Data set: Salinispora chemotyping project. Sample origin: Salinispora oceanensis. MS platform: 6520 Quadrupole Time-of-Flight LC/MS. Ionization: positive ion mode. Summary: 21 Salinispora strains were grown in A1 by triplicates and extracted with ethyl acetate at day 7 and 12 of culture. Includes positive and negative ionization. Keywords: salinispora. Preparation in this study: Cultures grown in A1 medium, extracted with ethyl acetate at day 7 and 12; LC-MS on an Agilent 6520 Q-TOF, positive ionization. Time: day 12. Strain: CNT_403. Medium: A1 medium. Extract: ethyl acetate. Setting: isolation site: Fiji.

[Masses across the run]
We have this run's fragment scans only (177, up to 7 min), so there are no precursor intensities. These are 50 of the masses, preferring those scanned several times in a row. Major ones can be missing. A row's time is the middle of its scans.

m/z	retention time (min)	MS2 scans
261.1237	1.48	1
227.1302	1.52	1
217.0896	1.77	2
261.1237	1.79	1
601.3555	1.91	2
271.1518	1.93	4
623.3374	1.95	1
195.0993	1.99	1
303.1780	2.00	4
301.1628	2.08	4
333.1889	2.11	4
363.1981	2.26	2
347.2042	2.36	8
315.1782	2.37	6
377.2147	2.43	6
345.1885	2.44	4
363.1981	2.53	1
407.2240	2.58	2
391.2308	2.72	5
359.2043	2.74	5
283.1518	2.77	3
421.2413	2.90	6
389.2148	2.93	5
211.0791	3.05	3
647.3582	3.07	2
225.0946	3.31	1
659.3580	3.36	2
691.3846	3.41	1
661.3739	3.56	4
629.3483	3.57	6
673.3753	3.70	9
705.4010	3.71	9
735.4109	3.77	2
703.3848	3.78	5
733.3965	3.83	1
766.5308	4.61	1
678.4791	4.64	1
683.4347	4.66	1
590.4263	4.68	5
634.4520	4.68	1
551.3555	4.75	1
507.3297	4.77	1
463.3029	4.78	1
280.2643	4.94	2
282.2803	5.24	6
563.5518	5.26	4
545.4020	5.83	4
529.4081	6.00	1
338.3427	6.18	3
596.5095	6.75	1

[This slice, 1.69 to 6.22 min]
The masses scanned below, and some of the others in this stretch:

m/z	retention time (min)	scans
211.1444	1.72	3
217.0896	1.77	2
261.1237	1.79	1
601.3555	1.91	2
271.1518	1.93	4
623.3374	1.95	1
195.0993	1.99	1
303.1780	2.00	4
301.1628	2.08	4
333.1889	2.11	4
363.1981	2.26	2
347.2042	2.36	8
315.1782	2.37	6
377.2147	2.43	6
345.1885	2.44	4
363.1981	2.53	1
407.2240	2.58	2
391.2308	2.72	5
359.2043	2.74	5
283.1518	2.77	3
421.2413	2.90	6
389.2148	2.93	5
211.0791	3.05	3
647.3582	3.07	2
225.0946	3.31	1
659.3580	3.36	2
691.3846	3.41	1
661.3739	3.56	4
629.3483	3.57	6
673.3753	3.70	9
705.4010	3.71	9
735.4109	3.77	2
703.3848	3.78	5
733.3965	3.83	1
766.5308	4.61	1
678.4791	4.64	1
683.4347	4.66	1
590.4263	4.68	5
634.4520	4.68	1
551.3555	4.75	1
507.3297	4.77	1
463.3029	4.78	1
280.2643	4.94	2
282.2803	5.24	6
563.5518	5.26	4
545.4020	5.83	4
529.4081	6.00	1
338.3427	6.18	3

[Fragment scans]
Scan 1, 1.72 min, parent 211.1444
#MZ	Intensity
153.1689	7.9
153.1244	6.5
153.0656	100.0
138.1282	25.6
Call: Assigned ions: 153.0656 C7H9N2O2+, 138.1282 C9H16N+. Ion C11H19N2O2+, likely [M+H]+ of C11H18N2O2; structure open. (p = 0.91).
Candidates for C11H18N2O2 [M+H]+, with the chance of each:
  0.30 Cyclo(proline-leucine), CC(C)CC1NC(=O)C2CCCN2C1=O
  0.70 something else

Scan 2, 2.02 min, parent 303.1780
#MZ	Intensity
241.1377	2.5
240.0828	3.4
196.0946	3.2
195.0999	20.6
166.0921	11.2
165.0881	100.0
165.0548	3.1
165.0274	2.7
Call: Composition C11H23N6O4+; not identified further. (p = 0.90)

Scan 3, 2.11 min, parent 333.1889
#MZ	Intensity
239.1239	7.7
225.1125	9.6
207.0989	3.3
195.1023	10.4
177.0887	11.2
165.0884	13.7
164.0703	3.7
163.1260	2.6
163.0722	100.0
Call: Fragments: 239.1239 C9H15N6O2+, 177.0887 C7H9N6+, 165.0884 C6H9N6+. Ion C12H25N6O5+, likely [M+H]+ of C12H24N6O5; structure open. (p = 0.96).
Candidates for C12H24N6O5 [M+H]+, with the chance of each:
  0.47 COCN(COC)c1nc(NCO)nc(N(COC)COC)n1
  0.30 COCNc1nc(N(CO)COC)nc(N(COC)COC)n1
  0.23 something else

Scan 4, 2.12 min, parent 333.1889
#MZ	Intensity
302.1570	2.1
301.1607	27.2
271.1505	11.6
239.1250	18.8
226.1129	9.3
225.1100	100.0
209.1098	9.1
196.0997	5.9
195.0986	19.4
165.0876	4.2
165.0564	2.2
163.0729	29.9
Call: Ion C12H25N6O5+, likely [M+H]+ of C12H24N6O5; structure open. (p = 0.94).
Candidates for C12H24N6O5 [M+H]+, with the chance of each:
  0.47 COCN(COC)c1nc(NCO)nc(N(COC)COC)n1
  0.30 COCNc1nc(N(CO)COC)nc(N(COC)COC)n1
  0.23 something else

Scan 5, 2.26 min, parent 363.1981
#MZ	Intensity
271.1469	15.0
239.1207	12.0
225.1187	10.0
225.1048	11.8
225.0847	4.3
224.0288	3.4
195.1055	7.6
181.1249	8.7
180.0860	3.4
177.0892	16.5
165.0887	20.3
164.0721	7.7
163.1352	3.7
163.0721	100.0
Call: Tentatively COCN(CO)c1nc(N(COC)COC)nc(N(CO)C(C)O)n1 or a related isomer (C13H26N6O6, [M+H]+). (p = 0.51)

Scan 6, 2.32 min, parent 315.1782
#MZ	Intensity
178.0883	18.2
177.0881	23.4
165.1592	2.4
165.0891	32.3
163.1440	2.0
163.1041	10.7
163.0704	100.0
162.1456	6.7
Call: Best ion formula, uncertain: C12H23N6O4+. Another ion of the same compound would help confirm this. (p = 0.53)

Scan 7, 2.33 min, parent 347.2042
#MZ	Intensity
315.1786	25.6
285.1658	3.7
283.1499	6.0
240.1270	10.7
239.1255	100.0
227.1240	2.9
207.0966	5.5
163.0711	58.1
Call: [M+H]+ of C13H26N6O5; best candidate, uncertain: COCNc1nc(N(COC)COC)nc(N(COC)COC)n1. (p = 0.66).
Candidates for C13H26N6O5 [M+H]+, with the chance of each:
  0.66 COCNc1nc(N(COC)COC)nc(N(COC)COC)n1
  0.34 something else

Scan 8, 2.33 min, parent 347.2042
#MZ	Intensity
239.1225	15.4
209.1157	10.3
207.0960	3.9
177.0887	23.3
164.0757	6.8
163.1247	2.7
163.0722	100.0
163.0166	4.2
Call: [M+H]+ of C13H26N6O5; best candidate, uncertain: COCNc1nc(N(COC)COC)nc(N(COC)COC)n1. (p = 0.69). Class: Triazines.
Candidates for C13H26N6O5 [M+H]+, with the chance of each:
  0.69 COCNc1nc(N(COC)COC)nc(N(COC)COC)n1
  0.31 something else

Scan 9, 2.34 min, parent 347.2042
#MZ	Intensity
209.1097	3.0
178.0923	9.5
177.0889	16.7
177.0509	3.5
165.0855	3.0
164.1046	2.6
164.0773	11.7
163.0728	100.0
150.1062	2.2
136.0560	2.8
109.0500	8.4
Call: [M+H]+ of C13H26N6O5; best candidate, uncertain: COCNc1nc(N(COC)COC)nc(N(COC)COC)n1. This scan alone may not settle the call. (p = 0.64).
Candidates for C13H26N6O5 [M+H]+, with the chance of each:
  0.64 COCNc1nc(N(COC)COC)nc(N(COC)COC)n1
  0.36 something else

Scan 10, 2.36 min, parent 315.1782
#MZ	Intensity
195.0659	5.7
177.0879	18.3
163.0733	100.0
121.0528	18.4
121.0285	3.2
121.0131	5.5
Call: Best ion formula, uncertain: C12H23N6O4+. Another ion of the same compound would help confirm this. (p = 0.56)

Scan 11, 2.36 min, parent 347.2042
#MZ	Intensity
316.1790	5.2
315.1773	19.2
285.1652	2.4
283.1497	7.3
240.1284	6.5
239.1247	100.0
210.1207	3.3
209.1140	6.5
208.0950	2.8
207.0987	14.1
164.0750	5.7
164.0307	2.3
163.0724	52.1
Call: Precursor loses CH4O to 315.1773. Fragment formulas: 315.1773 C12H23N6O4+, 207.0987 C7H15N2O5+, 163.0724 C6H7N6+. [M+H]+ of C13H26N6O5; best candidate, uncertain: COCNc1nc(N(COC)COC)nc(N(COC)COC)n1. (p = 0.67).
Candidates for C13H26N6O5 [M+H]+, with the chance of each:
  0.67 COCNc1nc(N(COC)COC)nc(N(COC)COC)n1
  0.33 something else

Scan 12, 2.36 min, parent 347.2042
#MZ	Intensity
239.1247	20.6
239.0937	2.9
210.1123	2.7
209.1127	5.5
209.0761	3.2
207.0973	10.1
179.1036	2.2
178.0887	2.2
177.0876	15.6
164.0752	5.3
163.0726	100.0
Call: [M+H]+ of C13H26N6O5; best candidate, uncertain: COCNc1nc(N(COC)COC)nc(N(COC)COC)n1. (p = 0.69).
Candidates for C13H26N6O5 [M+H]+, with the chance of each:
  0.69 COCNc1nc(N(COC)COC)nc(N(COC)COC)n1
  0.31 something else

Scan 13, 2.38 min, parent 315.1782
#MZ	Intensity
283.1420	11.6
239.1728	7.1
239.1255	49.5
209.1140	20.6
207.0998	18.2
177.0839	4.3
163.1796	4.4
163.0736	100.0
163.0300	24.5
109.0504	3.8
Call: Candidate ion formulas, none certain: C14H28NaO6+ 0.14. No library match.

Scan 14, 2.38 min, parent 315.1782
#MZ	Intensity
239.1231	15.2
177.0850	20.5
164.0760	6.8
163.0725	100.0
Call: Formula: undetermined. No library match.

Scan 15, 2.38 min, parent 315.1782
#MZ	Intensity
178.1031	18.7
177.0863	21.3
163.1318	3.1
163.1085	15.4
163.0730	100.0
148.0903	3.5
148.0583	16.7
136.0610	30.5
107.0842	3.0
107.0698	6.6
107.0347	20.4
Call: Fragments with one fitting formula: 107.0698 C4H11O3+. Formula: undetermined. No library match.

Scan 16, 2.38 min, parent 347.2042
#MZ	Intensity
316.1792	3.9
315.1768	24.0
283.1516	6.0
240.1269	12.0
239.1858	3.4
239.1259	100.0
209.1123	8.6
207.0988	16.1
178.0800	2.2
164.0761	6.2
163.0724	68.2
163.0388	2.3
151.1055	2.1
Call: Precursor loses CH4O to 315.1768. Fragment formulas: 315.1768 C12H23N6O4+, 283.1516 C11H19N6O3+, 209.1123 C7H17N2O5+, 163.0724 C6H7N6+. [M+H]+ of C13H26N6O5; best candidate, uncertain: COCNc1nc(N(COC)COC)nc(N(COC)COC)n1. (p = 0.68).
Candidates for C13H26N6O5 [M+H]+, with the chance of each:
  0.68 COCNc1nc(N(COC)COC)nc(N(COC)COC)n1
  0.32 something else

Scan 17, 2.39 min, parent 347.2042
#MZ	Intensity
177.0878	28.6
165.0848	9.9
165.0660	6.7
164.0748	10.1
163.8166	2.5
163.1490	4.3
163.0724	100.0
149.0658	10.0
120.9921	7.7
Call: [M+H]+ of C13H26N6O5; best candidate, uncertain: COCNc1nc(N(COC)COC)nc(N(COC)COC)n1. This scan alone may not settle the call. (p = 0.64).
Candidates for C13H26N6O5 [M+H]+, with the chance of each:
  0.64 COCNc1nc(N(COC)COC)nc(N(COC)COC)n1
  0.36 something else

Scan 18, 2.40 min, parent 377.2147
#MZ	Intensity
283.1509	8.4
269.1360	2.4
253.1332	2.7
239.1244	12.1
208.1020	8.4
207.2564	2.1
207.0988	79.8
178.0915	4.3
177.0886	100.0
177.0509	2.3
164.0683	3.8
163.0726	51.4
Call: Assigned ions: 239.1244 C8H19N2O6+, 207.0988 C8H11N6O+, 177.0886 C7H9N6+, 163.0726 C6H7N6+. C14H28N6O6, [M+H]+, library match (level 2). SMILES COCN(CO)c1nc(N(COC)COC)nc(N(COC)COC)n1 No standard was run, so an isomer is possible.

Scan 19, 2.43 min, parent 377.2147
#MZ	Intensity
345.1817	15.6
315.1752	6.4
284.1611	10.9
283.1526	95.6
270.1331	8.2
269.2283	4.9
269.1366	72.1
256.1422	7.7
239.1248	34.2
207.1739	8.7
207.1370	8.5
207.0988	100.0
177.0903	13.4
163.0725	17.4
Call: Fragment formulas: 239.1248 C8H19N2O6+, 207.0988 C8H11N6O+. [M+H]+ of C14H28N6O6; best candidate, uncertain: COCN(CO)c1nc(N(COC)COC)nc(N(COC)COC)n1. (p = 0.52).
Candidates for C14H28N6O6 [M+H]+, with the chance of each:
  0.52 COCN(CO)c1nc(N(COC)COC)nc(N(COC)COC)n1
  0.04 COCN(COC)c1nc(N(COC)COC)nc(N(COC)OC)n1
  0.44 something else

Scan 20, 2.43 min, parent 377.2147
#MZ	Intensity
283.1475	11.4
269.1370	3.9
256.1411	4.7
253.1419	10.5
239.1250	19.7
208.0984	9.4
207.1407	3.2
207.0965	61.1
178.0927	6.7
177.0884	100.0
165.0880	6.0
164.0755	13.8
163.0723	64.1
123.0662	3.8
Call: Fragments: 207.0965 C7H15N2O5+, 177.0884 C7H9N6+, 163.0723 C6H7N6+. Level 3: C14H28N6O6 | [M+H]+ | COCN(CO)c1nc(N(COC)COC)nc(N(COC)COC)n1 or isomer

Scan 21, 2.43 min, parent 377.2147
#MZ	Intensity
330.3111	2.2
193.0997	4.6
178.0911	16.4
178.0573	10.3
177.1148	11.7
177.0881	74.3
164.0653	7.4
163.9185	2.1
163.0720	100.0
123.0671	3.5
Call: [M+H]+ of C14H28N6O6, probably COCN(CO)c1nc(N(COC)COC)nc(N(COC)COC)n1. (p = 0.77).
Candidates for C14H28N6O6 [M+H]+, with the chance of each:
  0.77 COCN(CO)c1nc(N(COC)COC)nc(N(COC)COC)n1
  0.05 COCN(COC)c1nc(N(COC)COC)nc(N(COC)OC)n1
  0.18 something else

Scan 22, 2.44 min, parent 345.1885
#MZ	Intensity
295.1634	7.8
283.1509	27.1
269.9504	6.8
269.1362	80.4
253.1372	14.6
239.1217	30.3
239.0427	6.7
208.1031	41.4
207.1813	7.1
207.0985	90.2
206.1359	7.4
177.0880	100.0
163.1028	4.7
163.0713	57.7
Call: Best ion formula, uncertain: C13H25N6O5+. Another ion of the same compound would help confirm this. (p = 0.53)

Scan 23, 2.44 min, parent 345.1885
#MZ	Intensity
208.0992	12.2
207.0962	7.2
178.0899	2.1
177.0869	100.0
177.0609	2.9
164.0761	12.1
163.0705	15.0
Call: Best ion formula, uncertain: C13H25N6O5+. Another ion of the same compound would help confirm this. (p = 0.62)

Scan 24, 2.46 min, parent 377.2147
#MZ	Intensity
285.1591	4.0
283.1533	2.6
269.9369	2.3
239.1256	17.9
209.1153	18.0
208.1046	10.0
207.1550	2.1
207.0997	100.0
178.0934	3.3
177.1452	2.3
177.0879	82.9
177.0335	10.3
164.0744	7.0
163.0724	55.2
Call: C14H28N6O6, [M+H]+: COCN(CO)c1nc(N(COC)COC)nc(N(COC)COC)n1 or an isomer (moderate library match).

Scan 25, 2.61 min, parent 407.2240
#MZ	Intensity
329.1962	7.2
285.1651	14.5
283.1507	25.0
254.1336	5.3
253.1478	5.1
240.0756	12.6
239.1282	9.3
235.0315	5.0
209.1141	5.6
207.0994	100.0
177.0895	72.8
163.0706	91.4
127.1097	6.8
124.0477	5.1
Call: Fragments: 283.1507 C10H23N2O7+, 207.0994 C8H11N6O+, 163.0706 C5H11N2O4+. Ion C15H31N6O7+, likely [M+H]+ of C15H30N6O7; structure open. (p = 0.71).
Candidates for C15H30N6O7 [M+H]+, with the chance of each:
  0.49 COCOCN(COC)c1nc(N(CO)COC)nc(N(COC)COC)n1
  0.51 something else

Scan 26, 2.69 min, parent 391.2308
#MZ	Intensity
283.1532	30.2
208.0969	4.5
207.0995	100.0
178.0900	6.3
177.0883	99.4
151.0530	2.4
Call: C15H30N6O6, seen as [M+H]+; assigned to Hexa(methoxymethyl)melamine, COCN(COC)c1nc(N(COC)COC)nc(N(COC)COC)n1. (p = 0.92). Class: Organonitrogen compounds.
Candidates for C15H30N6O6 [M+H]+, with the chance of each:
  0.92 Hexa(methoxymethyl)melamine, COCN(COC)c1nc(N(COC)COC)nc(N(COC)COC)n1
  0.08 something else

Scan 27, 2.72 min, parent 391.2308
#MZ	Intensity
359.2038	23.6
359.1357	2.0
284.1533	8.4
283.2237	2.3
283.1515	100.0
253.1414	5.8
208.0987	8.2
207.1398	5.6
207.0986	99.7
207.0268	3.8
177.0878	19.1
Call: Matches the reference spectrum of Hexa(methoxymethyl)melamine. Formula C15H30N6O6, ion [M+H]+, structure O(C)CN(COC)c1nc(N(COC)COC)nc(N(COC)COC)n1.

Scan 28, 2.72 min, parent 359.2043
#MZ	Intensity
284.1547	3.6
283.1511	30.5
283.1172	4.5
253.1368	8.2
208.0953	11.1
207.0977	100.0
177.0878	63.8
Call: Assigned product ions: 283.1511 C11H19N6O3+, 207.0977 C7H15N2O5+. Composition C14H27N6O5+; not identified further. (p = 0.97) Class: Organonitrogen compounds.

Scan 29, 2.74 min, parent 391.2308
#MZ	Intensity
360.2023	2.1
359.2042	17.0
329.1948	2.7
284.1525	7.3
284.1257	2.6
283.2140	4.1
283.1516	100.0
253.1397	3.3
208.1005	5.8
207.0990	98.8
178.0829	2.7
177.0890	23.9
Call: The precursor loses CH4O (methanol) to 359.2042. [M+H]+, C15H30N6O6, COCN(COC)c1nc(N(COC)COC)nc(N(COC)COC)n1, Hexa(methoxymethyl)melamine [level 2]

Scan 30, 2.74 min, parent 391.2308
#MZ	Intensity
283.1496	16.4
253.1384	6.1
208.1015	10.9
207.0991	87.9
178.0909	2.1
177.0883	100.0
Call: Peaks explained: 253.1384 C9H21N2O6+, 207.0991 C8H11N6O+, 177.0883 C7H9N6+. [M+H]+, C15H30N6O6, COCN(COC)c1nc(N(COC)COC)nc(N(COC)COC)n1, Hexa(methoxymethyl)melamine [level 2] Stereochemistry is not determined.

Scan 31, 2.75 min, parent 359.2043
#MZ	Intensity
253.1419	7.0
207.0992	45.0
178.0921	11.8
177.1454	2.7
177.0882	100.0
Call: Composition C14H27N6O5+; not identified further. (p = 0.97) Class: Organonitrogen compounds.

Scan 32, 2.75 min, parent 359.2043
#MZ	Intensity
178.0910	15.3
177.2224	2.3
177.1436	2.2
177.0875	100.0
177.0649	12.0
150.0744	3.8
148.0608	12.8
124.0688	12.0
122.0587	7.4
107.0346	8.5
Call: Composition C14H27N6O5+; not identified further. This scan alone may not settle the call. (p = 0.95)

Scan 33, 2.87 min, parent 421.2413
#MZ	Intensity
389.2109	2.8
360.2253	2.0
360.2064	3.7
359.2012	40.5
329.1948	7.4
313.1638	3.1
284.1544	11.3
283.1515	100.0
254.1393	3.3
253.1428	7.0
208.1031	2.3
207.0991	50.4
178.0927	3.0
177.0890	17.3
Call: [M+H]+ of C16H32N6O7, probably COCOCN(COC)c1nc(N(COC)COC)nc(N(COC)COC)n1. (p = 0.74).
Candidates for C16H32N6O7 [M+H]+, with the chance of each:
  0.74 COCOCN(COC)c1nc(N(COC)COC)nc(N(COC)COC)n1
  0.26 something else

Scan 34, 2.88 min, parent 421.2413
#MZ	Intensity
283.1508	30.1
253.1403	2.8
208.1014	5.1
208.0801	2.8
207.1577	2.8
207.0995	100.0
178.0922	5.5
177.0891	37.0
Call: Fragment formulas: 283.1508 C10H23N2O7+, 207.0995 C8H11N6O+. [M+H]+ of C16H32N6O7, probably COCOCN(COC)c1nc(N(COC)COC)nc(N(COC)COC)n1. (p = 0.75).
Candidates for C16H32N6O7 [M+H]+, with the chance of each:
  0.75 COCOCN(COC)c1nc(N(COC)COC)nc(N(COC)COC)n1
  0.25 something else

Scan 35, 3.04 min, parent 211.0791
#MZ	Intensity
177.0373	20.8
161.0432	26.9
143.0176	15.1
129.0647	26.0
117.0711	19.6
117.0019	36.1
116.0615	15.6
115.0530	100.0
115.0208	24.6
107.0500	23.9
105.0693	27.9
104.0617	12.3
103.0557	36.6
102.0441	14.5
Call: Best ion formula, uncertain: C11H15O2S+. This scan alone may not settle the call. (p = 0.70).
Candidates for C11H14O2S [M+H]+, with the chance of each:
  0.21 Lopac-T-9567, C=CC(C)=CC1(C)SC(=O)C(C)=C1O
  0.79 something else

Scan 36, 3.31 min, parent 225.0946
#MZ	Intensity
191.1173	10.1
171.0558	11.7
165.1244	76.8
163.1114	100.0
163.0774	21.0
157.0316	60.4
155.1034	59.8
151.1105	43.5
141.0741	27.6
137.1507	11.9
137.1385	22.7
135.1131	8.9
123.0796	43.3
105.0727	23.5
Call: Precursor loses C5H8 to 157.0316. Formula: undetermined. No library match.

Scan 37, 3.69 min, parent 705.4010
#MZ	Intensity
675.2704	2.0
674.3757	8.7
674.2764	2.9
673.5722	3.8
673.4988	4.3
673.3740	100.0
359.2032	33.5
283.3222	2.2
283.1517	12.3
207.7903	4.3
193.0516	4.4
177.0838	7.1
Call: Best formula C44H50F2N4O2 as [M+H]+; not identified further.

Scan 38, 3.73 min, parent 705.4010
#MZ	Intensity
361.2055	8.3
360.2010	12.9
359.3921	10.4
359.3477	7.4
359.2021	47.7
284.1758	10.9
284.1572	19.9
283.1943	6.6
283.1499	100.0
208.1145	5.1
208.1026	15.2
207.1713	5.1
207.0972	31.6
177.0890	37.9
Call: Best formula C44H50F2N4O2 as [M+H]+; not identified further.

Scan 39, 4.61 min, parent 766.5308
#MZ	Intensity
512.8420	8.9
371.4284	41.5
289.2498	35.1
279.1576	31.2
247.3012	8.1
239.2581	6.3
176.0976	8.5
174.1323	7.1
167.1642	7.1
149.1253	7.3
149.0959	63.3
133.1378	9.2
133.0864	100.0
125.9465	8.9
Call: Best ion formula, uncertain: C39H76NO13+. (p = 0.60).
Candidates for C39H72O13 [M+NH4]+, with the chance of each:
  0.11 CCCCCCCCCc1ccc(OCCOCCOCCOCCOCCOCCOCCOCCOCCOCCOCCOCCO)cc1
  0.03 CCCCCC(C)(CC)c1ccc(OCCOCCOCCOCCOCCOCCOCCOCCOCCOCCOCCOCCO)cc1
  0.86 something else

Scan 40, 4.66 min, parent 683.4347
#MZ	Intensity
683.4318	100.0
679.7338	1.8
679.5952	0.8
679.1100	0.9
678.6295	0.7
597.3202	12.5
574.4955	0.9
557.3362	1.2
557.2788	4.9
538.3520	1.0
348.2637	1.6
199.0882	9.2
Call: Best ion formula, uncertain: C35H64NaO11+. Another ion of the same compound would help confirm this.

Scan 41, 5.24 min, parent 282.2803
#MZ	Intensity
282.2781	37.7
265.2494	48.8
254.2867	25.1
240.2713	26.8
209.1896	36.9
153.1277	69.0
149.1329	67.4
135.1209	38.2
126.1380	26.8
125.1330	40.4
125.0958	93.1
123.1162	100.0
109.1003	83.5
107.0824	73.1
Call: Composition C18H36NO+; not identified further. (p = 0.97)

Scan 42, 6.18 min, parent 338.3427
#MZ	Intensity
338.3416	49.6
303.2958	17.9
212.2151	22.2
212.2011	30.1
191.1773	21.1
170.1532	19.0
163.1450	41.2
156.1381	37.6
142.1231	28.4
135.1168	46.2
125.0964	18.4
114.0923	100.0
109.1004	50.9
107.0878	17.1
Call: Composition C22H44NO+; not identified further. (p = 0.99).
Candidates for C22H43NO [M+H]+, with the chance of each:
  0.13 N-butyloctadec-9-enamide, CCCCCCCCC=CCCCCCCCC(=O)NCCCC
  0.11 N-pentylheptadec-9-enamide, CCCCCCCC=CCCCCCCCC(=O)NCCCCC
  0.76 something else

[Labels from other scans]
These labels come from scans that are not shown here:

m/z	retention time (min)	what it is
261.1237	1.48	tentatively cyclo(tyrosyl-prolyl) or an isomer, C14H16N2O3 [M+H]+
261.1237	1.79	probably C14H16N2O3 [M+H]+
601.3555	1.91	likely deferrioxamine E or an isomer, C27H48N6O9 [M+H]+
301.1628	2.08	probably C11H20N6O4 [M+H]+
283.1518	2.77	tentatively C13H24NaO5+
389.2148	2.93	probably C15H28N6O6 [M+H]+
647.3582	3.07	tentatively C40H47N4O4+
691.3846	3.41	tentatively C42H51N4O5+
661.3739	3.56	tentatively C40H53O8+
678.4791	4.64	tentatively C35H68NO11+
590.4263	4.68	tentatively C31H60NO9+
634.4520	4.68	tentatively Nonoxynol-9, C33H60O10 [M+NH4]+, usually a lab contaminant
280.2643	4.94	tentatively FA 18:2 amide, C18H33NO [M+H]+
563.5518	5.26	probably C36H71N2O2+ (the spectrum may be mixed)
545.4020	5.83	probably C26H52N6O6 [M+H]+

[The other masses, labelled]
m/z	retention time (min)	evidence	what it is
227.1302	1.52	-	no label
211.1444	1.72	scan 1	probably C11H18N2O2 [M+H]+
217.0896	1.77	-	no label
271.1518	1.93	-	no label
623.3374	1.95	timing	probably [M+Na]+ of the molecule that gives 601.3555 (likely deferrioxamine E or an isomer)
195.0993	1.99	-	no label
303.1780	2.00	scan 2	C11H23N6O4+
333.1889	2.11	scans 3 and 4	probably C12H24N6O5 [M+H]+
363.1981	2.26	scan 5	tentatively COCN(CO)c1nc(N(COC)COC)nc(N(CO)C(C)O)n1 or an isomer, C13H26N6O6 [M+H]+, usually a lab contaminant
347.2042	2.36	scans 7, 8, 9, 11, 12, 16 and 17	tentatively COCNc1nc(N(COC)COC)nc(N(COC)COC)n1, C13H26N6O5 [M+H]+, usually a lab contaminant
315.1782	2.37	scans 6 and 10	tentatively C12H23N6O4+
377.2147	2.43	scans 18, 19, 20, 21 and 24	putatively COCN(CO)c1nc(N(COC)COC)nc(N(COC)COC)n1, C14H28N6O6 [M+H]+, usually a lab contaminant
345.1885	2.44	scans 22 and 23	tentatively C13H25N6O5+
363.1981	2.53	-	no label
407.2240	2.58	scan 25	probably C15H30N6O7 [M+H]+
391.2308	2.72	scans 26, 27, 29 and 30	Hexa(methoxymethyl)melamine, C15H30N6O6 [M+H]+, usually a lab contaminant
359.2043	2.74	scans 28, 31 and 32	C14H27N6O5+
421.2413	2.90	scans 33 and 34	likely COCOCN(COC)c1nc(N(COC)COC)nc(N(COC)COC)n1, C16H32N6O7 [M+H]+, usually a lab contaminant
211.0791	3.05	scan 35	tentatively C11H15O2S+
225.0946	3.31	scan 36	no label
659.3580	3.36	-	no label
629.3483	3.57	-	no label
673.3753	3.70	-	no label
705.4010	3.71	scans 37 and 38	probably C44H50F2N4O2 [M+H]+
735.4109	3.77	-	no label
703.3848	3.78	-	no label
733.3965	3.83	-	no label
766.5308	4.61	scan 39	tentatively C39H76NO13+
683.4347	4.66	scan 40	tentatively C35H64NaO11+
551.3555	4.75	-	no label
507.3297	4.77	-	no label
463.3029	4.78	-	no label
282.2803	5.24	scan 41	C18H36NO+
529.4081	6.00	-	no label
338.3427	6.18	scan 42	C22H44NO+
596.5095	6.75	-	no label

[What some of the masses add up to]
- At 1.91 min, 2 masses probably come from one molecule, likely deferrioxamine E or an isomer (C27H48N6O9): 601.3555 [M+H]+ and 623.3374 [M+Na]+.